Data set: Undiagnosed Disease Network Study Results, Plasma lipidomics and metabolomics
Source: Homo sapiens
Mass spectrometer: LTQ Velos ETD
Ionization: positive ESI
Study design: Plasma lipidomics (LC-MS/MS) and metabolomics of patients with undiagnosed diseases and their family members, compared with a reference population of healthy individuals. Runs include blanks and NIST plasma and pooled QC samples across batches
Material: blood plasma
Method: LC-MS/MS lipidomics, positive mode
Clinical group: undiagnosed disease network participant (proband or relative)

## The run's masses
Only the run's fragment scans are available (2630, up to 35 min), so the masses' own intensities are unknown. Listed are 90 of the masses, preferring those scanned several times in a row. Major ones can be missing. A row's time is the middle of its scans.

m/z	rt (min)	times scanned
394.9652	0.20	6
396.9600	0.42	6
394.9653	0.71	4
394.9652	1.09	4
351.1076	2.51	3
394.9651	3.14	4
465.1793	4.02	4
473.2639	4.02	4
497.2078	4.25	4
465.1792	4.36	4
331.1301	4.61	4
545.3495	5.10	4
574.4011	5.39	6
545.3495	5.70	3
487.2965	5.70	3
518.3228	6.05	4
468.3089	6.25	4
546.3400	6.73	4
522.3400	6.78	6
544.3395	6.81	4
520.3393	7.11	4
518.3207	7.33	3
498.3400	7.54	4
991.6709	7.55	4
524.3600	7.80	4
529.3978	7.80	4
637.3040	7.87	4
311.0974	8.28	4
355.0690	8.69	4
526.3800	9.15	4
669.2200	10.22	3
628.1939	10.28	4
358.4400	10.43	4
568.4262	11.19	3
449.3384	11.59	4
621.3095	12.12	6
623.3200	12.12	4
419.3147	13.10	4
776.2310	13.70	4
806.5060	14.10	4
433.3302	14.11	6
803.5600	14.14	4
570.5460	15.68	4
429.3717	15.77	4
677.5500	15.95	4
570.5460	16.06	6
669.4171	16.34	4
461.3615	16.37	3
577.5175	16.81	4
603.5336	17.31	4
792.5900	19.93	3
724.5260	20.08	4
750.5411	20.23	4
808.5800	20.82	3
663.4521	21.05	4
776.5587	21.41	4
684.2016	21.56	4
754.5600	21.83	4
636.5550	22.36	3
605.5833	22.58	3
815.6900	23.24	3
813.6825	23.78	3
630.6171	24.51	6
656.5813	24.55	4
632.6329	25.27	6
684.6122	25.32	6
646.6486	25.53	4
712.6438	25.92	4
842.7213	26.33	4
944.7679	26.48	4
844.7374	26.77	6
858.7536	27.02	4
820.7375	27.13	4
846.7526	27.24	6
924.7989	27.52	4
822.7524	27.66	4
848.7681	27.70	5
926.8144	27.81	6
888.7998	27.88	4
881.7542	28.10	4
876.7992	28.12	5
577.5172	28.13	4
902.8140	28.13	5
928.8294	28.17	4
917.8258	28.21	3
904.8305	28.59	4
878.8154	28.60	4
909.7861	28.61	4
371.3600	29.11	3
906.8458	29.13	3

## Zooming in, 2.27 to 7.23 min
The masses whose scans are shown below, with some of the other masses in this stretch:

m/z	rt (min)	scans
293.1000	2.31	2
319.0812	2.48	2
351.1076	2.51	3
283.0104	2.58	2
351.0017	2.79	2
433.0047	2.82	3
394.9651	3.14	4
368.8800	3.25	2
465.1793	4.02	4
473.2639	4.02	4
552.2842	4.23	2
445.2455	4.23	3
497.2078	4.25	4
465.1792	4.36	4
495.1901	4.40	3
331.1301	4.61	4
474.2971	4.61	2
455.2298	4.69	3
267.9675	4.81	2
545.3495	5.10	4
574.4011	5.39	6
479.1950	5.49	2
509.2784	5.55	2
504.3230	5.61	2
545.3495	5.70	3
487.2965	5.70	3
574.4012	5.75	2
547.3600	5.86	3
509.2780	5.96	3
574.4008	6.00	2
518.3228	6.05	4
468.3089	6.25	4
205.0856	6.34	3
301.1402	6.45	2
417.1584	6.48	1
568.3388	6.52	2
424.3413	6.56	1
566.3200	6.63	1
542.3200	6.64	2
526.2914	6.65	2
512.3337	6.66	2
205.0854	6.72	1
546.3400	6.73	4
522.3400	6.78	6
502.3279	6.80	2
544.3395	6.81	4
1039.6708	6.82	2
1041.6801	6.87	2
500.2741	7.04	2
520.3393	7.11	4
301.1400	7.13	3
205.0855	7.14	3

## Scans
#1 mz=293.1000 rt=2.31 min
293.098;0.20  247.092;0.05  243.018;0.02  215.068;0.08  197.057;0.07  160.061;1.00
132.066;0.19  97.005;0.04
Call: Tentatively EDTA, O=C(O)CN(CCN(CC(=O)O)CC(=O)O)CC(=O)O or a related isomer (C10H16N2O8, [M+H]+).
Annotated peaks: 132.066: C5H10NO3+; 160.061: C6H10NO4+; 247.092: C9H15N2O6+ (CH2O2 lost); 293.098: C10H17N2O8+ (precursor)
Chance of each structure for C10H16N2O8 [M+H]+: EDTA, O=C(O)CN(CCN(CC(=O)O)CC(=O)O)CC(=O)O: 0.28; O=COCN(CCN(CC(=O)O)CC(=O)O)COC=O: 0.09; EDDS, O=C(O)CC(NCCNC(CC(=O)O)C(=O)O)C(=O)O: 0.03; something else: 0.60

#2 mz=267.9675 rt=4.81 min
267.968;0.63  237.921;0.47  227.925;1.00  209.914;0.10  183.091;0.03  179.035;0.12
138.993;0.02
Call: Likely inorganic or metal-containing ion.

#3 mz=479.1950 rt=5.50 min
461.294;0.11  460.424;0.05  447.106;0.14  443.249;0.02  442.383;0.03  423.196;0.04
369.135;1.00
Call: Candidate ion formulas, none certain: C30H27N2O4+, score 0.22.

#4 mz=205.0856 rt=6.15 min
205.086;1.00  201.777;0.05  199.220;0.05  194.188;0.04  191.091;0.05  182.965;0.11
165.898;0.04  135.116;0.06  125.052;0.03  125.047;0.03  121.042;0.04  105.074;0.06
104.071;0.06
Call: Best ion formula, uncertain: C12H13O3+. This scan alone may not settle the call.

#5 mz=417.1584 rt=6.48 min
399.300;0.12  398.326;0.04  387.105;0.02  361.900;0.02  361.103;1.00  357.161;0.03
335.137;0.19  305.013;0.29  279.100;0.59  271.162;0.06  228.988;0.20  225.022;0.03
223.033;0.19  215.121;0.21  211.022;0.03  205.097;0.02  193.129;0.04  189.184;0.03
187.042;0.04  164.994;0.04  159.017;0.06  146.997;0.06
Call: Best ion formula, uncertain: C19H31O6P2+. This scan alone may not settle the call. Much of the strong signal is not assigned to this ion.

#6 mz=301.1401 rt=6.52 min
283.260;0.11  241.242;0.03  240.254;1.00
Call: The ion is C16H22NaO4+. This ion alone may not settle the call. Much of the strong signal is not assigned to this ion.

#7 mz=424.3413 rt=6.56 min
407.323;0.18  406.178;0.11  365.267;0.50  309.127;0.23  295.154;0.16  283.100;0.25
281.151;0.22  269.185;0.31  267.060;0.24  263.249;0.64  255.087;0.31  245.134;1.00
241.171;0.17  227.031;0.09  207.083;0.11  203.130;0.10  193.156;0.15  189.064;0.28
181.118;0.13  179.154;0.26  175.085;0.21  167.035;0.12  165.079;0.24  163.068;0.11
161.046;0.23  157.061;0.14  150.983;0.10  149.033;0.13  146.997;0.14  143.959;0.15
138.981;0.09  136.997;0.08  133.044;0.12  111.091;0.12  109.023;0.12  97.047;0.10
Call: Low-mass fragments fit 157.061 C6H9N2O3+, 111.091 C6H11N2+.

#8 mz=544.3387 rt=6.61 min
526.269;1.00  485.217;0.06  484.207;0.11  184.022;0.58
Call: The ion is C28H51NO7P+. This scan alone may not settle the call. Much of the strong signal is not assigned to this ion.

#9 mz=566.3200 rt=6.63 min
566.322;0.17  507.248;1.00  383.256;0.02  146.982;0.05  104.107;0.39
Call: Likely the lipid LPC 20:4 (C28H50NO7P, [M+Na]+).
Annotated peaks: 104.107: C5H14NO+; 146.982: C2H5NaO4P+; 507.248: C25H41NaO7P+ (C3H9N lost); 566.322: C28H50NNaO7P+ (precursor)

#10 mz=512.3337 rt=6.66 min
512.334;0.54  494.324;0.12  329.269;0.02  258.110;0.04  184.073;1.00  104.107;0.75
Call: A weak lead: LPC 16:0;O, C24H50NO8P, [M+H]+.
Annotated peaks: 104.107: C5H14NO+; 184.073: C5H15NO4P+; 258.110: C8H21NO6P+; 494.324: C24H49NO7P+ (H2O lost); 512.334: C24H51NO8P+ (precursor)

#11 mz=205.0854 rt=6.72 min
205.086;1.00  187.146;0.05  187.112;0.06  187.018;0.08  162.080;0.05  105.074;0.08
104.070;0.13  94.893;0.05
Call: Best ion formula, uncertain: C12H13O3+. This scan alone may not settle the call.

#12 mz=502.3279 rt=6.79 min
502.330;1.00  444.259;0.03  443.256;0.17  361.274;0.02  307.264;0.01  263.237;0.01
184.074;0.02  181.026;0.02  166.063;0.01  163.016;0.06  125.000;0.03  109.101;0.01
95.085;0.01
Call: Best ion formula, uncertain: C26H49NO6P+.
Annotated peaks: 95.085: C7H11+; 125.000: C2H6O4P+; 163.016: C5H8O4P+; 181.026: C5H10O5P+; 184.074: C5H15NO4P+; 263.237: C18H31O+; 361.274: C23H37O3+; 443.256: C23H40O6P+ (C3H9N lost); 502.330: C26H49NO6P+ (precursor)

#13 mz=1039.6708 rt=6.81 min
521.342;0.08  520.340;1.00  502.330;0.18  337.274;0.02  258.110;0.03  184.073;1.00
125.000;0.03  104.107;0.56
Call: Best ion formula, uncertain: C52H101N2O14P2+. Class: Glycerophospholipids.
Annotated peaks: 104.107: C5H14NO+; 184.073: C5H15NO4P+

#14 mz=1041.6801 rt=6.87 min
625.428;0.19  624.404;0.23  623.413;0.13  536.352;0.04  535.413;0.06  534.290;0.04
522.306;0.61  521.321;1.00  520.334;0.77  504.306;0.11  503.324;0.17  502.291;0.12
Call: Best ion formula, uncertain: C52H101N2O14P2+. The selected precursor is its M+2 isotope peak.

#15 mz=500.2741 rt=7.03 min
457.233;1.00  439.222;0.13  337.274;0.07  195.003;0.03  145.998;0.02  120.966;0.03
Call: A weak lead: LPE 18:2, C23H44NO7P, [M+Na]+.
Annotated peaks: 337.274: C21H37O3+; 439.222: C21H37NaO6P+ (C2H7NO lost); 457.233: C21H39NaO7P+ (C2H5N lost)

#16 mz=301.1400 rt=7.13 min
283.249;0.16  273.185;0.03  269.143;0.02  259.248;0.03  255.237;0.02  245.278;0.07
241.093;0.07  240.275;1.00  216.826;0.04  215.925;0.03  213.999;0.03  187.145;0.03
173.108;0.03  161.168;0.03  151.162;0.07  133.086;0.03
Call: The ion is C16H22NaO4+. This ion alone may not settle the call. Much of the strong signal is not assigned to this ion.

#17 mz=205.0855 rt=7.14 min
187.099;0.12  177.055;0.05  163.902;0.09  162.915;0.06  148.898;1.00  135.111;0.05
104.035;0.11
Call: Best ion formula, uncertain: C12H13O3+. This scan alone may not settle the call. Much of the strong signal is not assigned to this ion.

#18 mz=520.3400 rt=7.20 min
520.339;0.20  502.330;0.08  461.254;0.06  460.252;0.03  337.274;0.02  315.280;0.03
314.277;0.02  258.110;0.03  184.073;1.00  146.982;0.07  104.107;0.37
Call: C26H51NO7P+; most likely C26H50NO7P as [M+H]+. No structure assigned. Class: Glycerophospholipids.
Annotated peaks: 104.107: C5H14NO+; 184.073: C5H15NO4P+; 502.330: C26H49NO6P+ (H2O lost); 520.339: C26H51NO7P+ (precursor)

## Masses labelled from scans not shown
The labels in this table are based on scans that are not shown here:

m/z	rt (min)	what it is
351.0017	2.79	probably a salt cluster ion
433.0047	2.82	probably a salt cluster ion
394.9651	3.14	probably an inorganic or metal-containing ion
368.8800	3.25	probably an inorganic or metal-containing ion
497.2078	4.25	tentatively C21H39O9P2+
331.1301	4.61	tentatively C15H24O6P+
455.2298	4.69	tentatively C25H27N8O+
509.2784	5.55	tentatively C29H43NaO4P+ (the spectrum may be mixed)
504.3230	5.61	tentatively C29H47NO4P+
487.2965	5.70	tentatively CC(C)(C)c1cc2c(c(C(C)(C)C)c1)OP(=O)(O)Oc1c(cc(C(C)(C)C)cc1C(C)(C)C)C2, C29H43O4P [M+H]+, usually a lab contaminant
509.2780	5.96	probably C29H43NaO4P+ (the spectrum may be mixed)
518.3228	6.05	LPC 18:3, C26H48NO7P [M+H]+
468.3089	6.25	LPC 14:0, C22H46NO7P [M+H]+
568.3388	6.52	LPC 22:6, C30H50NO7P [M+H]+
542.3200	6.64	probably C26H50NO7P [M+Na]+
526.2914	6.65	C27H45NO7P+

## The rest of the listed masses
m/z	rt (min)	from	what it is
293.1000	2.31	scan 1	tentatively EDTA or an isomer, C10H16N2O8 [M+H]+, usually a lab contaminant
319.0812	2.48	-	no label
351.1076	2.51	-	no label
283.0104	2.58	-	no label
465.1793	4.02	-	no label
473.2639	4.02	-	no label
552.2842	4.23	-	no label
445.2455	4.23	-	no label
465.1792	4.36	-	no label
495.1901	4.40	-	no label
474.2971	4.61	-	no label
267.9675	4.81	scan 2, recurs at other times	probably an inorganic or metal-containing ion (perhaps background, or a peak's tail)
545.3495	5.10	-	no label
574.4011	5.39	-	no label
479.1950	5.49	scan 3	no label
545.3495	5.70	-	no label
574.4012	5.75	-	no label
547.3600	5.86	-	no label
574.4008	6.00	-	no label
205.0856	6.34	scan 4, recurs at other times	tentatively C12H13O3+ (perhaps background, or a peak's tail)
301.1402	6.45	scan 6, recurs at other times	probably C16H22NaO4+ (the spectrum may be mixed) (perhaps background, or a peak's tail)
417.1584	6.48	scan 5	tentatively C19H31O6P2+ (the spectrum may be mixed)
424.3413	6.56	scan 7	no label
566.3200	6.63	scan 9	likely LPC 20:4, C28H50NO7P [M+Na]+
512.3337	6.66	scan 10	tentatively LPC 16:0;O, C24H50NO8P [M+H]+
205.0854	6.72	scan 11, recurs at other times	tentatively C12H13O3+ (perhaps background, or a peak's tail)
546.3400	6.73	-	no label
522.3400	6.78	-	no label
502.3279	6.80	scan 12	tentatively C26H49NO6P+
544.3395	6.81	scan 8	probably C28H51NO7P+ (the spectrum may be mixed)
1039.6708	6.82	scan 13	tentatively C52H101N2O14P2+
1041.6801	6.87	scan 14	perhaps an isotope peak of C52H101N2O14P2+
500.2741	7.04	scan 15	tentatively LPE 18:2, C23H44NO7P [M+Na]+
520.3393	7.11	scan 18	probably C26H50NO7P [M+H]+
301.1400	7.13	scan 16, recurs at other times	probably C16H22NaO4+ (the spectrum may be mixed) (perhaps background, or a peak's tail)
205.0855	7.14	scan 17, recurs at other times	tentatively C12H13O3+ (the spectrum may be mixed) (perhaps background, or a peak's tail)